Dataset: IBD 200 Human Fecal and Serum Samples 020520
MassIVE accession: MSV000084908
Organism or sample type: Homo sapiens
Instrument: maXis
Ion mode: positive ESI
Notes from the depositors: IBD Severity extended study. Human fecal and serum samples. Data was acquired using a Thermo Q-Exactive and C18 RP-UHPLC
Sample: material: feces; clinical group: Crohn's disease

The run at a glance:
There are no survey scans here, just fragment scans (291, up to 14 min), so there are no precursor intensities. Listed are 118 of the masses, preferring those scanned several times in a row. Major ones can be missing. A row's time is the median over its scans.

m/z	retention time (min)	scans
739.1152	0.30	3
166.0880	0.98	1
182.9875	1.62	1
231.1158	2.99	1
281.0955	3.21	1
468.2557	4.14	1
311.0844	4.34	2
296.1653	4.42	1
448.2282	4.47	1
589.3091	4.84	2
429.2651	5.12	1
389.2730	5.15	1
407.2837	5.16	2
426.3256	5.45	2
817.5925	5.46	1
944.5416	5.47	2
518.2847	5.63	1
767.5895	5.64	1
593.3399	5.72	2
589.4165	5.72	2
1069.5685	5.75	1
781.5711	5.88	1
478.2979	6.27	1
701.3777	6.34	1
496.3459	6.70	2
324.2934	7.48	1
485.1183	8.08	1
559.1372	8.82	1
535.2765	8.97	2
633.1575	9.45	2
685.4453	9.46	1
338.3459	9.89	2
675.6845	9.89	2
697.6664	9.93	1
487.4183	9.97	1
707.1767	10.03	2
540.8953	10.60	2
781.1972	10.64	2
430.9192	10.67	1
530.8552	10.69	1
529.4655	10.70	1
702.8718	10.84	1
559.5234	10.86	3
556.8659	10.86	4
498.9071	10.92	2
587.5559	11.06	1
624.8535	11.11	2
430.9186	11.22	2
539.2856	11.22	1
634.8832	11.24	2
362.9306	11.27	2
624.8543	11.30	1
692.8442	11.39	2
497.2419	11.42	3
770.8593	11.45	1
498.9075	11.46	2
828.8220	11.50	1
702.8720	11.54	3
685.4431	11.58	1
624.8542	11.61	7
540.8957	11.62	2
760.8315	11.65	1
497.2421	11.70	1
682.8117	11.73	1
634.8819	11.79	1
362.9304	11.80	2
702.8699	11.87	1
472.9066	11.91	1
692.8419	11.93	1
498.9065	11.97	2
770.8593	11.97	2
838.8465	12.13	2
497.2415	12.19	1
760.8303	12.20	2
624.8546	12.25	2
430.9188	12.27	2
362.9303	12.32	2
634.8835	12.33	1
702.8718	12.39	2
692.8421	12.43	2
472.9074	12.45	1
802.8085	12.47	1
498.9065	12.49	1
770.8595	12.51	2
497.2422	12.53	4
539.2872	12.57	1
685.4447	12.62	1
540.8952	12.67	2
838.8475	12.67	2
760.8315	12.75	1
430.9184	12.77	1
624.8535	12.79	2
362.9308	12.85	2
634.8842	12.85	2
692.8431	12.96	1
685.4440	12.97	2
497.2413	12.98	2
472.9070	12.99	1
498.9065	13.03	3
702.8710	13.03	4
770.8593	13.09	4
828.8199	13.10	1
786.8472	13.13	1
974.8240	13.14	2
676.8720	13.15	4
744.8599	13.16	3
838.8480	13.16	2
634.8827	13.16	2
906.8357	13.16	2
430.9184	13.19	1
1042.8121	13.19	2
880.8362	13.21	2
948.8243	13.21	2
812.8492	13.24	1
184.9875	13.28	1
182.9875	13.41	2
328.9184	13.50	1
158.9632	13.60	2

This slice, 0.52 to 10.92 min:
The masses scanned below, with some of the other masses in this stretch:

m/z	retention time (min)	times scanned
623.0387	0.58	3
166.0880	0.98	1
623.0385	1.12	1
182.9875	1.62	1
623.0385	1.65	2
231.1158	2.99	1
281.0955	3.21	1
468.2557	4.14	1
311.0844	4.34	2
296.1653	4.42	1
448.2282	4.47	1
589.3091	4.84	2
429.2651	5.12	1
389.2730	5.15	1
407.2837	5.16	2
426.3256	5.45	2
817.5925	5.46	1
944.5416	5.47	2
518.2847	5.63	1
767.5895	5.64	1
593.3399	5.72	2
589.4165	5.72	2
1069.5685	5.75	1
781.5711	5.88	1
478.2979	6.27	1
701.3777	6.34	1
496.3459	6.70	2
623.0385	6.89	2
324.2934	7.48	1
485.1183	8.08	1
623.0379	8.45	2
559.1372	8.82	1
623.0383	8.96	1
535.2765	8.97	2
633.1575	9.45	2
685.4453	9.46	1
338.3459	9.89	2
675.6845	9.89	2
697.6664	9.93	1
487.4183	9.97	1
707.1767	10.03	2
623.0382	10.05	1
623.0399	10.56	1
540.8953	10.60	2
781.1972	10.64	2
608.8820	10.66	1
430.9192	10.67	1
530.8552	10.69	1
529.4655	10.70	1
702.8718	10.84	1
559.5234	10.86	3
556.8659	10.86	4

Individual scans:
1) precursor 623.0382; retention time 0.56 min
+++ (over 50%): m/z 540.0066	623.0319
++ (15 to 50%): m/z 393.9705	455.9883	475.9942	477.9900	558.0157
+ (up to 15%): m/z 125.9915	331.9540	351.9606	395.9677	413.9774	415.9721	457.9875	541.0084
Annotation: Reads as inorganic or metal-containing ion. This scan alone may not settle the call.

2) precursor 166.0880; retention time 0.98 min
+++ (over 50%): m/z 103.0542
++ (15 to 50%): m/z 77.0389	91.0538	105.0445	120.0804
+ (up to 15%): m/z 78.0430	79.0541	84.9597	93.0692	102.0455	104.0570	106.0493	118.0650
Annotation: Tentatively Phenylalanine, NC(Cc1ccccc1)C(=O)O (C9H11NO2, [M+H]+).
Possible structures for C9H11NO2 [M+H]+ (probability): Phenylalanine, NC(Cc1ccccc1)C(=O)O: 0.67; something else: 0.33
Peaks: 77.0389 C6H5+; 79.0541 C6H7+; 91.0538 C7H7+; 93.0692 C7H9+; 103.0542 C8H7+; 118.0650 C8H8N+; 120.0804 C8H10N+

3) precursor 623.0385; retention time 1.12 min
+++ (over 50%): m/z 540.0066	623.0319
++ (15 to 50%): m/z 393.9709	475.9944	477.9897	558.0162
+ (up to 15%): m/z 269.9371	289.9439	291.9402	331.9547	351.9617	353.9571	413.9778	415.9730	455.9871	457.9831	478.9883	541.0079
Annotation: Reads as inorganic or metal-containing ion. This scan alone may not settle the call.

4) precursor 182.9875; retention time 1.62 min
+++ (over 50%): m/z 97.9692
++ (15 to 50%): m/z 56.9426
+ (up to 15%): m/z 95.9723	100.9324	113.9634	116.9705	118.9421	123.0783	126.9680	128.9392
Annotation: Reads as inorganic or metal-containing ion.

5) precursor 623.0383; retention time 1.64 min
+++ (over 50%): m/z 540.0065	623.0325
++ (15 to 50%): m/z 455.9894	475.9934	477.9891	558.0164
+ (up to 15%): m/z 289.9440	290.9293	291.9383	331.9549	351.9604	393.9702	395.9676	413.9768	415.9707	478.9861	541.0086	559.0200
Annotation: Reads as inorganic or metal-containing ion. This scan alone may not settle the call.

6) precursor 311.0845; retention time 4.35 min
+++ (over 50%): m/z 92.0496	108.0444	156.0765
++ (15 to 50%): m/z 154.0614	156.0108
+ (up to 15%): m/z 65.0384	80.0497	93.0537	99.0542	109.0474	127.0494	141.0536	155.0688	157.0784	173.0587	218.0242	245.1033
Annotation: Tentatively Sulfadimethoxine, COc1cc(NS(=O)(=O)c2ccc(N)cc2)nc(OC)n1 (C12H14N4O4S, [M+H]+). This scan alone may not settle the call.
Possible structures for C12H14N4O4S [M+H]+ (probability): Sulfadimethoxine, COc1cc(NS(=O)(=O)c2ccc(N)cc2)nc(OC)n1: 0.67; Sulfadoxine, COc1ncnc(NS(=O)(=O)c2ccc(N)cc2)c1OC: 0.07; sulphamoprine, COc1cc(OC)nc(NS(=O)(=O)c2ccc(N)cc2)n1: 0.05; something else: 0.21
Peaks: 65.0384 C5H5+; 80.0497 C5H6N+; 92.0496 C6H6N+; 99.0542 C4H7N2O+; 108.0444 C6H6NO+; 127.0494 C5H7N2O2+; 141.0536 C7H9O3+; 154.0614 C6H8N3O2+; 156.0108 C6H6NO2S+; 156.0765 C6H10N3O2+; 245.1033 C12H13N4O2+

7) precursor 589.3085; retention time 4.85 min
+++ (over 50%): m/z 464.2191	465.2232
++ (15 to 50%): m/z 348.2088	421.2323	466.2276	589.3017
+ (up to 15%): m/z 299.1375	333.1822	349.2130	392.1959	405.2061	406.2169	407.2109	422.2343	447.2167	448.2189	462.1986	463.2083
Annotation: Best ion formula, uncertain: C33H41N4O6+. Likely class: Tetrapyrroles and derivatives. This scan alone may not settle the call.
Peaks: 447.2167 C28H31O5+; 448.2189 C26H30N3O4+; 462.1986 C26H28N3O5+; 463.2083 C28H31O6+; 465.2232 C28H33O6+; 589.3017 C33H41N4O6+ (precursor)

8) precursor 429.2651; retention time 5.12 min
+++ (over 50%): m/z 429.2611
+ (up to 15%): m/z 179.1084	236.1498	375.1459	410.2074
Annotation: Best ion formula, uncertain: C24H38NaO5+. This scan alone may not settle the call.

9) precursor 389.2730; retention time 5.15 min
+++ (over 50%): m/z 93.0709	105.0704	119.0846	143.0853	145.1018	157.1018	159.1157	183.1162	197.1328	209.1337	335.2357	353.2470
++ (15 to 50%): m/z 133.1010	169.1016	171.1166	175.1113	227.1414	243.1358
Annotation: Likely 7-Ketodeoxycholic acid, CC(CCC(=O)O)C1CCC2C3C(=O)CC4CC(O)CCC4(C)C3CC(O)C12C (C24H38O5, [M+H-H2O]+). Likely class: Steroids and steroid derivatives.
Possible structures (probability): 7-Ketodeoxycholic acid, CC(CCC(=O)O)C1CCC2C3C(=O)CC4CC(O)CCC4(C)C3CC(O)C12C as [M+H-H2O]+: 0.72; 9(11),(5beta)-Cholenic acid-3alpha-ol-12-one, CC(CCC(=O)O)C1CCC2C3CCC4CC(O)CCC4(C)C3=CC(=O)C12C as [M+H]+: 0.04; something else: 0.24
Peaks: 93.0709 C7H9+; 105.0704 C8H9+; 119.0846 C9H11+; 133.1010 C10H13+; 143.0853 C11H11+; 145.1018 C11H13+; 157.1018 C12H13+; 159.1157 C12H15+; 169.1016 C13H13+; 171.1166 C13H15+; 175.1113 C12H15O+; 183.1162 C14H15+; 197.1328 C15H17+; 209.1337 C16H17+; 227.1414 C16H19O+; 243.1358 C16H19O2+; 335.2357 C24H31O+; 353.2470 C24H33O2+

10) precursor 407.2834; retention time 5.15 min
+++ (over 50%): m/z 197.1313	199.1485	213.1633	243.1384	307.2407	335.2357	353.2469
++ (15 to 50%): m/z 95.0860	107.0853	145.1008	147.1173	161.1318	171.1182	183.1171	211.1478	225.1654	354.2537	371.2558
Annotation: Likely 3-alpha-7-beta-12-keto, CC(CCC(=O)O)C1CCC2C3C(O)CC4CC(O)CCC4(C)C3CC(=O)C12C (C24H38O5, [M+H]+).
Possible structures for C24H38O5 [M+H]+ (probability): 3-alpha-7-beta-12-keto, CC(CCC(=O)O)C1CCC2C3C(O)CC4CC(O)CCC4(C)C3CC(=O)C12C: 0.70; CC(CCC(=O)O)C1CC(=O)C2C3CCC4CC(O)CCC4(C)C3CC(O)C12C: 0.03; something else: 0.27
Peaks: 95.0860 C7H11+; 107.0853 C8H11+; 145.1008 C11H13+; 147.1173 C11H15+; 161.1318 C12H17+; 171.1182 C13H15+; 183.1171 C14H15+; 197.1313 C15H17+; 199.1485 C15H19+; 211.1478 C16H19+; 213.1633 C16H21+; 307.2407 C23H31+; 335.2357 C24H31O+; 353.2469 C24H33O2+; 371.2558 C24H35O3+

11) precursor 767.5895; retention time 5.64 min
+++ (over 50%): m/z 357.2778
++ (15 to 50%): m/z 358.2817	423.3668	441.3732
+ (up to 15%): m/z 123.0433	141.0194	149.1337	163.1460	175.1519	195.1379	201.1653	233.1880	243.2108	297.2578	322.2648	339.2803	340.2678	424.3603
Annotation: Best ion formula, uncertain: C48H79O7+. Likely class: Steroids and steroid derivatives.
Peaks: 141.0194 C6H5O4+; 149.1337 C11H17+; 195.1379 C12H19O2+; 201.1653 C15H21+; 233.1880 C16H25O+; 243.2108 C18H27+; 297.2578 C22H33+; 357.2778 C24H37O2+; 423.3668 C30H47O+; 441.3732 C30H49O2+

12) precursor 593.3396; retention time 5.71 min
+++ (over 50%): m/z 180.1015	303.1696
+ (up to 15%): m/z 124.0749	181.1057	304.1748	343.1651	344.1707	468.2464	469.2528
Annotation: Best ion formula, uncertain: C33H45N4O6+. This scan alone may not settle the call.
Possible structures for C33H44N4O6 [M+H]+ (probability): Urobilinogen, CCC1=C(C)C(Cc2[nH]c(Cc3[nH]c(CC4NC(=O)C(C)=C4CC)c(C)c3CCC(=O)O)c(CCC(=O)O)c2C)NC1=O: 0.43; CCC1=C(C)C(Cc2[nH]c(Cc3[nH]c(CC4NC(=O)C(CC)=C4C)c(C)c3CCC(=O)O)c(CCC(=O)O)c2C)NC1=O: 0.04; something else: 0.53
Peaks: 124.0749 C7H10NO+; 180.1015 C10H14NO2+; 468.2464 C26H34N3O5+

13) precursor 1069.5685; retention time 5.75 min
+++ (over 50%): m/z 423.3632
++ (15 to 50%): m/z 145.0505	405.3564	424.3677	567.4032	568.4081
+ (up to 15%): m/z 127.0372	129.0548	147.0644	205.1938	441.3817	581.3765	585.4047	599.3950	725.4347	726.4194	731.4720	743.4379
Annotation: [M+H]+ of C54H84O21; a weak lead is Soyasaponin bg, CC1=C(O)C(=O)CC(OC2CC(C)(C)CC3C4=CCC5C6(C)CCC(OC7OC(C(=O)O)C(O)C(O)C7OC7OC(CO)C(O)C(O)C7OC7OC(C)C(O)C(O)C7O)C(C)(CO)C6CCC5(C)C4(C)CCC23C)O1 or something close to it. This scan alone may not settle the call.
Peaks: 127.0372 C6H7O3+; 129.0548 C6H9O3+; 145.0505 C6H9O4+; 147.0644 C6H11O4+; 205.1938 C15H25+; 405.3564 C23H49O5+; 423.3632 C30H47O+; 725.4347 C35H65O15+

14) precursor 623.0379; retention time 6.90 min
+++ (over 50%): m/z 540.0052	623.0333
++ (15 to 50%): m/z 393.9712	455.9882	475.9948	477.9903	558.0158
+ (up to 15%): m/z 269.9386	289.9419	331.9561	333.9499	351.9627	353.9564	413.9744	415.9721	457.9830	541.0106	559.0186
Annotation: Reads as inorganic or metal-containing ion. This scan alone may not settle the call.

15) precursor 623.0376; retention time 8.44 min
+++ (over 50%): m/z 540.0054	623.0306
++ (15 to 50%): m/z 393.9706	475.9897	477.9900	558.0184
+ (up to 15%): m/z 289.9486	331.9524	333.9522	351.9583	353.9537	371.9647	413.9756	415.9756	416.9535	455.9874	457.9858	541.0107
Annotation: Reads as inorganic or metal-containing ion. This scan alone may not settle the call.

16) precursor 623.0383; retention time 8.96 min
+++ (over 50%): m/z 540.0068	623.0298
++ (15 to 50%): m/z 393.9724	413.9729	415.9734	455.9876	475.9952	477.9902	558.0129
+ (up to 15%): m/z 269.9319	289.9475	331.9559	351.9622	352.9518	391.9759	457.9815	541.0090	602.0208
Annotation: Reads as inorganic or metal-containing ion. This scan alone may not settle the call.

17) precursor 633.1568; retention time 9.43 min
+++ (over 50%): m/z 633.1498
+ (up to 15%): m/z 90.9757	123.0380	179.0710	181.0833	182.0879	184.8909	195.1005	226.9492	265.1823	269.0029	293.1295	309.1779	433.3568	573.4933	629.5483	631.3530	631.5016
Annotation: Reads as siloxane background ion. This scan alone may not settle the call.

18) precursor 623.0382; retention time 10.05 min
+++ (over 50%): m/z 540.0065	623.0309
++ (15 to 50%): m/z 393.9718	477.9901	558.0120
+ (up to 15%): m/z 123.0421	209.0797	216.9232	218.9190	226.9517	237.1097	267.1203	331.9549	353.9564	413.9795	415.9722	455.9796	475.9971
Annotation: Reads as inorganic or metal-containing ion. This scan alone may not settle the call.

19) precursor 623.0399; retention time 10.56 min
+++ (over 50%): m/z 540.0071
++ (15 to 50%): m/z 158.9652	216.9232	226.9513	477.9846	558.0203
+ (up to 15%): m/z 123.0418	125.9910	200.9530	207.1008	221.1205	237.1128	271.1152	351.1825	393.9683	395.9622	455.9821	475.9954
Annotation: Reads as inorganic or metal-containing ion. This scan alone may not settle the call.

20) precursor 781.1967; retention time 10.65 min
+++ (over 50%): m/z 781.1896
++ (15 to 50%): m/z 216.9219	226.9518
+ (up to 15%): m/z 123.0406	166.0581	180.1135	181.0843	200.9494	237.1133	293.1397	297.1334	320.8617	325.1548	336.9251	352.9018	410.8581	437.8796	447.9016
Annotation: Reads as siloxane background ion. This scan alone may not settle the call.

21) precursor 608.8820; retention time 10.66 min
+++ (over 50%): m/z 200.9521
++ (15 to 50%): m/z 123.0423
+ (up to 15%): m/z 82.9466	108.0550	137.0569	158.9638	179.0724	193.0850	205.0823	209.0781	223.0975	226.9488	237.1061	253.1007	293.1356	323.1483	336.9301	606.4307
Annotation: Reads as inorganic or metal-containing ion. This scan alone may not settle the call.

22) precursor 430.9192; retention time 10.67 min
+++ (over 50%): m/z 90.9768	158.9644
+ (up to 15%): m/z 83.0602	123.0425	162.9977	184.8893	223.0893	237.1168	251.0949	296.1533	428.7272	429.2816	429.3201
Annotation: Probably not a sample metabolite as such: salt cluster ion, C6H6O12Na7+.

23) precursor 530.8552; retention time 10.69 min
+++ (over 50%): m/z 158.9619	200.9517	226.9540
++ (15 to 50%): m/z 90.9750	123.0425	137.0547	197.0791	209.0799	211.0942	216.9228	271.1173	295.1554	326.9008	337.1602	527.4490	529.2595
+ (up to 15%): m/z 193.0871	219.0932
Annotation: Reads as inorganic or metal-containing ion. This scan alone may not settle the call.

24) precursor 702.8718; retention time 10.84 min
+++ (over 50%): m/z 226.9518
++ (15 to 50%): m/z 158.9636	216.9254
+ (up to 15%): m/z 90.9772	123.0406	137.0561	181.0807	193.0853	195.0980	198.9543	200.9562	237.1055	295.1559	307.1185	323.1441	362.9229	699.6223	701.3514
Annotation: Probably not a sample metabolite as such: salt cluster ion, C10O10F15Na6+. This scan alone may not settle the call.

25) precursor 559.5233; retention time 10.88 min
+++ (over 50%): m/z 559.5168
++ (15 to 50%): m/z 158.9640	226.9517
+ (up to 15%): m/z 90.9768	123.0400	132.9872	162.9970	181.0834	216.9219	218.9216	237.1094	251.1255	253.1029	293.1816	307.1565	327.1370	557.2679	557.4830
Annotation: Reads as inorganic or metal-containing ion. This scan alone may not settle the call.

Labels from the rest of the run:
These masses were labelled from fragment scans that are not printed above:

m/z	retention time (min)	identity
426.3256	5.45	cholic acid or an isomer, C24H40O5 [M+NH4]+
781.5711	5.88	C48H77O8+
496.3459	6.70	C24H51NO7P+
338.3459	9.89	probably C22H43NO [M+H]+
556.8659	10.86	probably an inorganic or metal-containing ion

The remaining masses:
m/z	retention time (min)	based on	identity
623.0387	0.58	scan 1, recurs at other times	probably an inorganic or metal-containing ion (perhaps background, or a peak's tail)
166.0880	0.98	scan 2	tentatively Phenylalanine, C9H11NO2 [M+H]+
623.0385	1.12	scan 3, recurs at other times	probably an inorganic or metal-containing ion (perhaps background, or a peak's tail)
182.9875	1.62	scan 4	probably an inorganic or metal-containing ion
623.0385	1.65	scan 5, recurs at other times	probably an inorganic or metal-containing ion (perhaps background, or a peak's tail)
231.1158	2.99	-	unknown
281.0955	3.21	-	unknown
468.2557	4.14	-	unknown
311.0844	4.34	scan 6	tentatively Sulfadimethoxine, C12H14N4O4S [M+H]+, often an added standard
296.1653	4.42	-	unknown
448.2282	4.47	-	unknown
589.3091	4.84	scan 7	tentatively C33H41N4O6+
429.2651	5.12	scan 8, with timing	probably [M+Na]+ of the molecule that gives 407.2837 (likely 3-alpha-7-beta-12-keto)
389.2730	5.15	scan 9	likely 7-Ketodeoxycholic acid, C24H38O5 [M+H-H2O]+
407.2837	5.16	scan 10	likely 3-alpha-7-beta-12-keto, C24H38O5 [M+H]+
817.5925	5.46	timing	probably [2M+H]+ of the molecule that gives 426.3256 (cholic acid or an isomer)
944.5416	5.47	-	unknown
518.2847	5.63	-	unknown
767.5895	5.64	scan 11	tentatively C48H79O7+
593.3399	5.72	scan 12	tentatively C33H45N4O6+
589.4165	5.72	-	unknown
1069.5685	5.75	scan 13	tentatively Soyasaponin bg or an isomer, C54H84O21 [M+H]+
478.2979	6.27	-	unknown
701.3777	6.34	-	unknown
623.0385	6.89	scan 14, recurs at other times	probably an inorganic or metal-containing ion (perhaps background, or a peak's tail)
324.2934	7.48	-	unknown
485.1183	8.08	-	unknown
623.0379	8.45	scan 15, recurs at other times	probably an inorganic or metal-containing ion (perhaps background, or a peak's tail)
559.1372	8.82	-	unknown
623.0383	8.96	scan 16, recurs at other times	probably an inorganic or metal-containing ion (perhaps background, or a peak's tail)
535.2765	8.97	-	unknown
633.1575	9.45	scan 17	probably a siloxane background ion
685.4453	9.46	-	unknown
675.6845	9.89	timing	probably [2M+H]+ of the molecule that gives 338.3459 (C22H43NO)
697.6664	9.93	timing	probably [2M+Na]+ of the molecule that gives 338.3459 (C22H43NO)
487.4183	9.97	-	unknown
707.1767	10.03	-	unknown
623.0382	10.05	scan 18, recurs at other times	probably an inorganic or metal-containing ion (perhaps background, or a peak's tail)
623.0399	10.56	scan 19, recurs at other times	probably an inorganic or metal-containing ion (perhaps background, or a peak's tail)
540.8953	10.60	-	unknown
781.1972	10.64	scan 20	probably a siloxane background ion
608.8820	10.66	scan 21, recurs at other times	probably an inorganic or metal-containing ion (perhaps background, or a peak's tail)
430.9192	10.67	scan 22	probably a salt cluster ion
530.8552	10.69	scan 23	probably an inorganic or metal-containing ion
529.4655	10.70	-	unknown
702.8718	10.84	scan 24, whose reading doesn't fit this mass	unknown
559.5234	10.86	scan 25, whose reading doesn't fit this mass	unknown

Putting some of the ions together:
- At 5.16 min, 2 masses probably come from one molecule, likely 3-alpha-7-beta-12-keto (C24H38O5): 407.2837 [M+H]+ and 429.2651 [M+Na]+.
- At 5.45 min, 2 masses probably come from one molecule, cholic acid or an isomer (C24H40O5): 426.3256 [M+NH4]+ and 817.5925 [2M+H]+.
- At 9.89 min, 3 masses probably come from one molecule, C22H43NO: 338.3459 [M+H]+, 675.6845 [2M+H]+ and 697.6664 [2M+Na]+.